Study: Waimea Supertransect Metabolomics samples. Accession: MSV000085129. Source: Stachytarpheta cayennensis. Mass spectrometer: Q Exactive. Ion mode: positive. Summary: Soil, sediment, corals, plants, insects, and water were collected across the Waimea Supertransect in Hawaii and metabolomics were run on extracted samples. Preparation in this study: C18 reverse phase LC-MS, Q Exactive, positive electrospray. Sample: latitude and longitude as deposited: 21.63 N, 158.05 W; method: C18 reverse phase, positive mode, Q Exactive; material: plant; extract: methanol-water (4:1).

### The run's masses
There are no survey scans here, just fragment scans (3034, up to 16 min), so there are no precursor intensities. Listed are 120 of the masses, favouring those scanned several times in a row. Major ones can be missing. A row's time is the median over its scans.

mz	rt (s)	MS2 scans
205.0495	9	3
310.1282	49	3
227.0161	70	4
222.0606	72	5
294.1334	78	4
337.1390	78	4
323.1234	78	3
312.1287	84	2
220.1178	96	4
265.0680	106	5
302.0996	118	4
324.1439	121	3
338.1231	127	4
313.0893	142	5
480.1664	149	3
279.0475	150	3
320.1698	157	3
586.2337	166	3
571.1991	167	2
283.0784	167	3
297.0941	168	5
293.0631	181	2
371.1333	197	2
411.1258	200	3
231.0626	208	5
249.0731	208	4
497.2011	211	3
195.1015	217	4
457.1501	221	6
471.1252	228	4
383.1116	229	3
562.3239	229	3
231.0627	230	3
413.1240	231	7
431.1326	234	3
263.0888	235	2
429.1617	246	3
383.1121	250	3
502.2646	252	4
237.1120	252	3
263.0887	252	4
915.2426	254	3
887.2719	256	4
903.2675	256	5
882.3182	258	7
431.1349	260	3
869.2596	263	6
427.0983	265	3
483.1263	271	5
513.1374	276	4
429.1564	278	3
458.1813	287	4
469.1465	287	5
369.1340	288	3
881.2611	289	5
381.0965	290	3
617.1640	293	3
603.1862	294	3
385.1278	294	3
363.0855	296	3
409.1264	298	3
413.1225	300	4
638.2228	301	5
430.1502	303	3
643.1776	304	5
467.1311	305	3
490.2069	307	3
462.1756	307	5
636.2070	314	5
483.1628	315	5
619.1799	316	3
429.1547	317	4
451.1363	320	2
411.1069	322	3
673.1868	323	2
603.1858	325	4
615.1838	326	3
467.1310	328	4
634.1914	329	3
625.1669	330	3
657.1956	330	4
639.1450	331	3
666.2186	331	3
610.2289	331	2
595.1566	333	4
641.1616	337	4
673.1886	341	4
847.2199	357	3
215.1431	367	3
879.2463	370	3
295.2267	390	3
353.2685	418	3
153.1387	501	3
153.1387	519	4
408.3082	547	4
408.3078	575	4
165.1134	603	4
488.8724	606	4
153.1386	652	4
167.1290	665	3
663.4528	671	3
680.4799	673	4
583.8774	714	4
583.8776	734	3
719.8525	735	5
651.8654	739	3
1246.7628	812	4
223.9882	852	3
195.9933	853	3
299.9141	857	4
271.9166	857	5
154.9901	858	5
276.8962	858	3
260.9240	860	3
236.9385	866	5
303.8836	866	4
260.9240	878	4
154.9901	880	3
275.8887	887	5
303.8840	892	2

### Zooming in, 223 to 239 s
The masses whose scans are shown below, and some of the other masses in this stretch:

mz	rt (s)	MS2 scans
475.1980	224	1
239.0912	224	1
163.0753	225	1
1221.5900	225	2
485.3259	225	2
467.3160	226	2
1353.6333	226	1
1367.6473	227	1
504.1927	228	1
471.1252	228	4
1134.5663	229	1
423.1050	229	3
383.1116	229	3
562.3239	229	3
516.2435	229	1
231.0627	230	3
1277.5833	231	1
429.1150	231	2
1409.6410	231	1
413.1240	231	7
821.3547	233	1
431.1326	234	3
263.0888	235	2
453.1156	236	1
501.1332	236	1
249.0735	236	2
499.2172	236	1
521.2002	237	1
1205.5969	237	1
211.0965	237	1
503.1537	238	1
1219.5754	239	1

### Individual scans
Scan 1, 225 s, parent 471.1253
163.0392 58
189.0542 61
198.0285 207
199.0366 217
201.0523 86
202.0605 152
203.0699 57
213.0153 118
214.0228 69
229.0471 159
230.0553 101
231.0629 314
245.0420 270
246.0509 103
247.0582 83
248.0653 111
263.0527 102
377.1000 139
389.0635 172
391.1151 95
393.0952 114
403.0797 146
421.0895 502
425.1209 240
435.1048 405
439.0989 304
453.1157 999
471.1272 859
Tentative composition C22H24NaO10+.
Peak assignments:
m/z 163.0392 C9H7O3+
m/z 189.0542 C11H9O3+
m/z 198.0285 C10H7NaO3+•
m/z 199.0366 C10H8NaO3+
m/z 201.0523 C10H10NaO3+
m/z 202.0605 C10H11NaO3+•
m/z 203.0699 C12H11O3+
m/z 213.0153 C10H6NaO4+
m/z 229.0471 C11H10NaO4+
m/z 230.0553 C11H11NaO4+•
m/z 231.0629 C11H12NaO4+
m/z 245.0420 C11H10NaO5+
m/z 246.0509 C11H11NaO5+•
m/z 247.0582 C11H12NaO5+
m/z 248.0653 C11H13NaO5+•
m/z 263.0527 C11H12NaO6+
m/z 377.1000 C20H18NaO6+ (loss of C2H6O4)
m/z 391.1151 C21H20NaO6+ (loss of CH4O4)
m/z 393.0952 C20H18NaO7+ (loss of C2H6O3)
m/z 425.1209 C21H22NaO8+ (loss of CH2O2)
m/z 453.1157 C22H22NaO9+ (loss of H2O)
m/z 471.1272 C22H24NaO10+ precursor

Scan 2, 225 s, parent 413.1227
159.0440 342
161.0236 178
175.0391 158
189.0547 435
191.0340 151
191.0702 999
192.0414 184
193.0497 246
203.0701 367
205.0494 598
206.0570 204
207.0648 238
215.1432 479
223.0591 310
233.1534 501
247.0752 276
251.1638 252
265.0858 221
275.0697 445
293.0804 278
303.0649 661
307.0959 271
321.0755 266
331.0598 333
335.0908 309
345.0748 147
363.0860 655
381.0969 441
The ion is C22H21O8+. This scan alone may not settle the call.
Peak assignments:
m/z 159.0440 C10H7O2+
m/z 161.0236 C9H5O3+
m/z 175.0391 C10H7O3+
m/z 189.0547 C11H9O3+
m/z 191.0340 C10H7O4+
m/z 191.0702 C11H11O3+
m/z 192.0414 C10H8O4+•
m/z 193.0497 C10H9O4+
m/z 203.0701 C12H11O3+
m/z 205.0494 C11H9O4+
m/z 206.0570 C11H10O4+•
m/z 207.0648 C11H11O4+
m/z 247.0752 C17H11O2+
m/z 265.0858 C17H13O3+
m/z 293.0804 C18H13O4+
m/z 303.0649 C19H11O4+
m/z 321.0755 C19H13O5+ (loss of C3H8O3)
m/z 331.0598 C20H11O5+
m/z 363.0860 C21H15O6+
m/z 381.0969 C21H17O7+ (loss of CH4O)

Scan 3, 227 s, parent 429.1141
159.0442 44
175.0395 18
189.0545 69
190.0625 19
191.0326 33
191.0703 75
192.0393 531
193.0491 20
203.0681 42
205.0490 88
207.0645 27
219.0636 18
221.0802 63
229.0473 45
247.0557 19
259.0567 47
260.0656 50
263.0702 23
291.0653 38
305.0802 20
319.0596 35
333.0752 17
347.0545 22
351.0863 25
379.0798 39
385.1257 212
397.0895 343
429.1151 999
C20H22NaO9+; most likely C20H22O9 as [M+Na]+. No structure assigned.
Peak assignments:
m/z 159.0442 C10H7O2+
m/z 189.0545 C11H9O3+
m/z 191.0326 C8H8NaO4+
m/z 191.0703 C11H11O3+
m/z 192.0393 C8H9NaO4+•
m/z 203.0681 C10H12NaO3+
m/z 205.0490 C11H9O4+
m/z 229.0473 C11H10NaO4+
m/z 263.0702 C17H11O3+
m/z 291.0653 C18H11O4+
m/z 351.0863 C20H15O6+
m/z 385.1257 C19H22NaO7+ (loss of CO2)
m/z 397.0895 C19H18NaO8+ (loss of CH4O)
m/z 429.1151 C20H22NaO9+ precursor

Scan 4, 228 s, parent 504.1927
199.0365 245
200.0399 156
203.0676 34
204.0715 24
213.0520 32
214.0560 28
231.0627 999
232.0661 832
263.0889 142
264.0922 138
Tentative composition C24H32NaO10+. What was isolated is the M+1 isotope of that ion.

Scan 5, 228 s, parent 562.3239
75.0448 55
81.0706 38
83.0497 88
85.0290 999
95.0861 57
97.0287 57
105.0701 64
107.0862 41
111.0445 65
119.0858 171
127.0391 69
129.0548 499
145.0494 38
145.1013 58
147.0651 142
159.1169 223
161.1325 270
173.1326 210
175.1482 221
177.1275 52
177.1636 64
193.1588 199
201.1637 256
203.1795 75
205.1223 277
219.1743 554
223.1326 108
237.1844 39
C27H48NO11+; most likely C27H44O11 as [M+NH4]+. No structure assigned.
Peak assignments:
m/z 75.0448 C3H7O2+
m/z 83.0497 C5H7O+
m/z 85.0290 C4H5O2+
m/z 95.0861 C7H11+
m/z 97.0287 C5H5O2+
m/z 105.0701 C8H9+
m/z 107.0862 C8H11+
m/z 111.0445 C6H7O2+
m/z 119.0858 C9H11+
m/z 127.0391 C6H7O3+
m/z 129.0548 C6H9O3+
m/z 145.1013 C11H13+
m/z 147.0651 C6H11O4+
m/z 159.1169 C12H15+
m/z 161.1325 C12H17+
m/z 173.1326 C13H17+
m/z 175.1482 C13H19+
m/z 177.1275 C12H17O+
m/z 177.1636 C13H21+
m/z 193.1588 C13H21O+
m/z 201.1637 C15H21+
m/z 203.1795 C15H23+
m/z 205.1223 C13H17O2+
m/z 219.1743 C15H23O+
m/z 223.1326 C13H19O3+

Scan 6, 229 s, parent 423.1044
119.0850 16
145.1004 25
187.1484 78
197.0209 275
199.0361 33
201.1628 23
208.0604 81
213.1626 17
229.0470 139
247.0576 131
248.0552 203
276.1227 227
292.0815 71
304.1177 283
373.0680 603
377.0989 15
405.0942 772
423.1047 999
C21H20NaO8+; most likely C21H20O8 as [M+Na]+. No structure assigned.
Peak assignments:
m/z 197.0209 C10H6NaO3+
m/z 199.0361 C10H8NaO3+
m/z 229.0470 C11H10NaO4+
m/z 247.0576 C11H12NaO5+
m/z 405.0942 C21H18NaO7+ (loss of H2O)
m/z 423.1047 C21H20NaO8+ precursor

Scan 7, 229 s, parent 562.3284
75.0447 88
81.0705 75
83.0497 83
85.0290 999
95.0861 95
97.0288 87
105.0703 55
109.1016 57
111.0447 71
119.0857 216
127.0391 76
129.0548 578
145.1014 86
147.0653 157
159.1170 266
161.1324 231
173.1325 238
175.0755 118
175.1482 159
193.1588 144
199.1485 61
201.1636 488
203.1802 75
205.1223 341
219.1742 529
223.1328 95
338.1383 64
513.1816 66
Formula candidates: C31H49NO6P+ 0.58. The first would be C31H48NO6P as [M+H]+. If C31H49NO6P+: fragments: 223.1328 C13H19O3+, 219.1742 C15H23O+, 205.1223 C13H17O2+, 203.1802 C15H23+, 201.1636 C15H21+, 199.1485 C15H19+, 193.1588 C13H21O+, 175.1482 C13H19+, 175.0755 C11H11O2+, 173.1325 C13H17+, 161.1324 C12H17+, 159.1170 C12H15+, 145.1014 C11H13+, 129.0548 C6H9O3+, 127.0391 C6H7O3+, 119.0857 C9H11+, 111.0447 C6H7O2+, 109.1016 C8H13+, 105.0703 C8H9+, 97.0288 C5H5O2+, 95.0861 C7H11+, 85.0290 C4H5O2+, 83.0497 C5H7O+, 81.0705 C6H9+, 75.0447 C3H7O2+. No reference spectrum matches.

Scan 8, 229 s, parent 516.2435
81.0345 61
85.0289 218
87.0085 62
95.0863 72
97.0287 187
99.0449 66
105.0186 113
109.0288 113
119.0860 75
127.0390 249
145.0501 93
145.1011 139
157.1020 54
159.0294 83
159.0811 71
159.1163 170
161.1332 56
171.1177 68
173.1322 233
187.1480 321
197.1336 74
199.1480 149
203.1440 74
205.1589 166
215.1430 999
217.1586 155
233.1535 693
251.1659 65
C24H38NO11+; most likely C24H34O11 as [M+NH4]+. No structure assigned.
Peak assignments:
m/z 81.0345 C5H5O+
m/z 85.0289 C4H5O2+
m/z 87.0085 C3H3O3+
m/z 95.0863 C7H11+
m/z 97.0287 C5H5O2+
m/z 99.0449 C5H7O2+
m/z 105.0186 C3H5O4+
m/z 109.0288 C6H5O2+
m/z 119.0860 C9H11+
m/z 127.0390 C6H7O3+
m/z 145.0501 C6H9O4+
m/z 145.1011 C11H13+
m/z 157.1020 C12H13+
m/z 159.0294 C6H7O5+
m/z 159.0811 C11H11O+
m/z 159.1163 C12H15+
m/z 161.1332 C12H17+
m/z 171.1177 C13H15+
m/z 173.1322 C13H17+
m/z 187.1480 C14H19+
m/z 197.1336 C15H17+
m/z 199.1480 C15H19+
m/z 203.1440 C14H19O+
m/z 205.1589 C14H21O+
m/z 215.1430 C15H19O+
m/z 217.1586 C15H21O+
m/z 233.1535 C15H21O2+

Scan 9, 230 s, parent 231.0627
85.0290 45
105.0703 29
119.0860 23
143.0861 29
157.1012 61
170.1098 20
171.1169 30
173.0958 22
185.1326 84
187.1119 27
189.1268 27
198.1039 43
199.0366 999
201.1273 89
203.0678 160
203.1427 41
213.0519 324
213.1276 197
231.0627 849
C11H12NaO4+; most likely C11H12O4 as [M+Na]+. No structure assigned. This scan alone may not settle the call.
Peak assignments:
m/z 85.0290 C4H5O2+
m/z 199.0366 C10H8NaO3+ (loss of CH4O)
m/z 203.0678 C10H12NaO3+ (loss of CO)
m/z 213.0519 C11H10NaO3+ (loss of H2O)
m/z 231.0627 C11H12NaO4+ precursor

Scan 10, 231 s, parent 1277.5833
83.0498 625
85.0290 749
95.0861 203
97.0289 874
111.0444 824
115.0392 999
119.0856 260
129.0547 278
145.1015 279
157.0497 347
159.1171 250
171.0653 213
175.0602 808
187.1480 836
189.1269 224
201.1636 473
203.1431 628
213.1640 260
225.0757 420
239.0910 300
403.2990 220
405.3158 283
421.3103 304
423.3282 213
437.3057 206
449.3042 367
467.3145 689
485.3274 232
Low-mass fragments fit 159.1171 C12H15+, 157.0497 C7H9O4+, 145.1015 C11H13+, 129.0547 C6H9O3+, 119.0856 C9H11+, 115.0392 C5H7O3+, 111.0444 C6H7O2+, 97.0289 C5H5O2+, 95.0861 C7H11+, 85.0290 C4H5O2+, 83.0498 C5H7O+. No formula scored well. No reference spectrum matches.

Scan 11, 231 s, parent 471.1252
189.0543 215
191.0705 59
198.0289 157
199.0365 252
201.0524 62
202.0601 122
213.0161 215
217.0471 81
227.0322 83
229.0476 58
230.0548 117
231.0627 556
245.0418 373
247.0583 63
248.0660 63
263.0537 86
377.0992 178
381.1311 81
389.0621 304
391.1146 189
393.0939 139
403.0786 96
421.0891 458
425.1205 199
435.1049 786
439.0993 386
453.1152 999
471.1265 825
Tentative composition C22H24NaO10+.
Peak assignments:
m/z 189.0543 C11H9O3+
m/z 191.0705 C11H11O3+
m/z 198.0289 C10H7NaO3+•
m/z 199.0365 C10H8NaO3+
m/z 201.0524 C10H10NaO3+
m/z 202.0601 C10H11NaO3+•
m/z 213.0161 C10H6NaO4+
m/z 217.0471 C10H10NaO4+
m/z 227.0322 C11H8NaO4+
m/z 229.0476 C11H10NaO4+
m/z 230.0548 C11H11NaO4+•
m/z 231.0627 C11H12NaO4+
m/z 245.0418 C11H10NaO5+
m/z 247.0583 C11H12NaO5+
m/z 263.0537 C11H12NaO6+
m/z 377.0992 C20H18NaO6+ (loss of C2H6O4)
m/z 381.1311 C20H22NaO6+ (loss of C2H2O4)
m/z 425.1205 C21H22NaO8+ (loss of CH2O2)
m/z 453.1152 C22H22NaO9+ (loss of H2O)
m/z 471.1265 C22H24NaO10+ precursor

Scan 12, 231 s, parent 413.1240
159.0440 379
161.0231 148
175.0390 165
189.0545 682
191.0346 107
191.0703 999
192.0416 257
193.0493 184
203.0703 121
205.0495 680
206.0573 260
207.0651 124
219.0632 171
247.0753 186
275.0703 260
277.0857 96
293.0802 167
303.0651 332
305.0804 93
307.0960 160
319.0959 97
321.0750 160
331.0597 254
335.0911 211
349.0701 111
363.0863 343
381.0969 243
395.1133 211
Reads as calcium adduct ion (CaC15H30O8Cl+).

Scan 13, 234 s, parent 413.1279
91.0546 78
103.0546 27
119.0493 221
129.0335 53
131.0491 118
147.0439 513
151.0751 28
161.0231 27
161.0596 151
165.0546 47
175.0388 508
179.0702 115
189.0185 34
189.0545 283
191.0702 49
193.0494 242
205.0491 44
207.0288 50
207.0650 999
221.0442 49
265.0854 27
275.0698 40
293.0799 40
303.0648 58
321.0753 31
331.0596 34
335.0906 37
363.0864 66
Possibly a dimer of the ion at 207.0650. Formula candidates: C15H25O13+ 0.58; C20H21N4O4S+ 0.26; C14H22N4NaO9+ 0.15. The first would be C15H24O13 as [M+H]+. If C15H25O13+: fragment formulas: 221.0442 C11H9O5+, 207.0650 C11H11O4+, 207.0288 C10H7O5+, 205.0491 C11H9O4+, 193.0494 C10H9O4+, 191.0702 C11H11O3+, 189.0545 C11H9O3+, 179.0702 C10H11O3+, 175.0388 C10H7O3+, 165.0546 C9H9O3+, 161.0596 C10H9O2+, 147.0439 C9H7O2+, 131.0491 C9H7O+, 129.0335 C9H5O+, 119.0493 C8H7O+, 91.0546 C7H7+. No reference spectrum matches.

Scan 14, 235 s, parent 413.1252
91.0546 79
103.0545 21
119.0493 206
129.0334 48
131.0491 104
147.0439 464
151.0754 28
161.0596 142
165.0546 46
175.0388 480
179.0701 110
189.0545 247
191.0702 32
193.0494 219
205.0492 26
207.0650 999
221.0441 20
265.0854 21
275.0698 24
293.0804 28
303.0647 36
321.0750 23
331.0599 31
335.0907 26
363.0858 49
Possibly a dimer of the ion at 207.0650. Low-mass fragments fit 91.0546 C7H7+. Formula candidates: C23H17N4O4+ 0.10. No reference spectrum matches.

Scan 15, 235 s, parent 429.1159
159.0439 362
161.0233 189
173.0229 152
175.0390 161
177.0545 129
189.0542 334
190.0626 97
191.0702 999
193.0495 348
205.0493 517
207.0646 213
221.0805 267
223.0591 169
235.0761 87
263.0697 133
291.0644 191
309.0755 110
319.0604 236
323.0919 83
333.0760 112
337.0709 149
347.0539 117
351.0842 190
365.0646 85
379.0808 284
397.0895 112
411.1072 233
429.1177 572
C20H22NaO9+; most likely C20H22O9 as [M+Na]+. No structure assigned. This scan alone may not settle the call.
Peak assignments:
m/z 159.0439 C10H7O2+
m/z 161.0233 C9H5O3+
m/z 175.0390 C10H7O3+
m/z 177.0545 C10H9O3+
m/z 189.0542 C11H9O3+
m/z 191.0702 C11H11O3+
m/z 193.0495 C10H9O4+
m/z 205.0493 C11H9O4+
m/z 207.0646 C11H11O4+
m/z 221.0805 C12H13O4+
m/z 223.0591 C9H12NaO5+
m/z 235.0761 C16H11O2+
m/z 309.0755 C18H13O5+
m/z 319.0604 C19H11O5+
m/z 323.0919 C19H15O5+
m/z 333.0760 C20H13O5+
m/z 337.0709 C19H13O6+
m/z 351.0842 C18H16NaO6+ (loss of C2H6O3)
m/z 397.0895 C19H18NaO8+ (loss of CH4O)
m/z 411.1072 C20H20NaO8+ (loss of H2O)
m/z 429.1177 C20H22NaO9+ precursor

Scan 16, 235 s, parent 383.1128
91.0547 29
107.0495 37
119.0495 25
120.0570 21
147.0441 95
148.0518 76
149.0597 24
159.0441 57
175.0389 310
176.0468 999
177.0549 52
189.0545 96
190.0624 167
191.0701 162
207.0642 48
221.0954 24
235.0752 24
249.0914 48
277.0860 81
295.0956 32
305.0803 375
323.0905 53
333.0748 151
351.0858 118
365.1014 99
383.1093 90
C21H19O7+; most likely C21H18O7 as [M+H]+. No structure assigned.
Peak assignments:
m/z 147.0441 C9H7O2+
m/z 159.0441 C10H7O2+
m/z 175.0389 C10H7O3+
m/z 176.0468 C10H8O3+•
m/z 177.0549 C10H9O3+
m/z 189.0545 C11H9O3+
m/z 190.0624 C11H10O3+•
m/z 191.0701 C11H11O3+
m/z 249.0914 C17H13O2+
m/z 277.0860 C18H13O3+
m/z 383.1093 C21H19O7+ precursor

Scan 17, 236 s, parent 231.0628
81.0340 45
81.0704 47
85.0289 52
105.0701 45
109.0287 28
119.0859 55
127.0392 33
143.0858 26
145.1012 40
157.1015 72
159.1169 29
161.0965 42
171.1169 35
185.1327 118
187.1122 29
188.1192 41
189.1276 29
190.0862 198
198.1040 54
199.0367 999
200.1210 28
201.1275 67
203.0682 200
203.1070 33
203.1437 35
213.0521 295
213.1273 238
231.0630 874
C11H12NaO4+; most likely C11H12O4 as [M+Na]+. No structure assigned. This scan alone may not settle the call.
Peak assignments:
m/z 81.0340 C5H5O+
m/z 81.0704 C6H9+
m/z 85.0289 C4H5O2+
m/z 105.0701 C8H9+
m/z 119.0859 C9H11+
m/z 199.0367 C10H8NaO3+ (loss of CH4O)
m/z 203.0682 C10H12NaO3+ (loss of CO)
m/z 213.0521 C11H10NaO3+ (loss of H2O)
m/z 231.0630 C11H12NaO4+ precursor

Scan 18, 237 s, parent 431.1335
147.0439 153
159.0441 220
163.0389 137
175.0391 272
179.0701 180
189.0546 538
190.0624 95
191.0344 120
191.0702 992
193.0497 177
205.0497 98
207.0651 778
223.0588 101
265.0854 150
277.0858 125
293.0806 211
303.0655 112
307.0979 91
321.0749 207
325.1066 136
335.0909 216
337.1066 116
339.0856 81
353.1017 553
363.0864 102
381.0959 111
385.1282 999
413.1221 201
Reads as calcium adduct ion (CaC16H27N2O9+).

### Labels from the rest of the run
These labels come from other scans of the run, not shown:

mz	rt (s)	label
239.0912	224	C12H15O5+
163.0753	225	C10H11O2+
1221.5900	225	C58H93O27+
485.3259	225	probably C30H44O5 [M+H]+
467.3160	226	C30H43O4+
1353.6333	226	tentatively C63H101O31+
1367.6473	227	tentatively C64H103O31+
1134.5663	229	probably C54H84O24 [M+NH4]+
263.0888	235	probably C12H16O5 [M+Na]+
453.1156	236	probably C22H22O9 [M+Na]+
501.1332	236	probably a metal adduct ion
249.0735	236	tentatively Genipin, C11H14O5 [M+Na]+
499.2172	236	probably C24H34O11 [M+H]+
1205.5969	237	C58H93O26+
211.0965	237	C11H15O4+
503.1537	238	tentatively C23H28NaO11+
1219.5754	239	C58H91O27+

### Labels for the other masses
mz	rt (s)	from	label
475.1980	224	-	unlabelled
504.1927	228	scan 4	perhaps an isotope peak of C24H32NaO10+
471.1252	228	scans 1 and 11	tentatively C22H24NaO10+
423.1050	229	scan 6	probably C21H20O8 [M+Na]+
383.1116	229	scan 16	probably C21H18O7 [M+H]+
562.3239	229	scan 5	probably C27H44O11 [M+NH4]+
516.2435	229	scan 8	probably C24H34O11 [M+NH4]+
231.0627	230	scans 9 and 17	probably C11H12O4 [M+Na]+
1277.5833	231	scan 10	unlabelled
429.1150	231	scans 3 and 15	probably C20H22O9 [M+Na]+
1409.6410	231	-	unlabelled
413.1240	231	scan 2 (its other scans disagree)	probably C22H21O8+
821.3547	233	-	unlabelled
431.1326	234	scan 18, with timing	probably [M+H]+ of the molecule that gives 453.1156 (C22H22O9)
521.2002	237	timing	probably [M+Na]+ of the molecule that gives 499.2172 (C24H34O11)

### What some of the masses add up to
- At 236 s, 2 masses probably come from one molecule, C22H22O9: 453.1156 [M+Na]+ and 431.1326 [M+H]+.
- At 236 s, 2 masses probably come from one molecule, C24H34O11: 499.2172 [M+H]+ and 521.2002 [M+Na]+.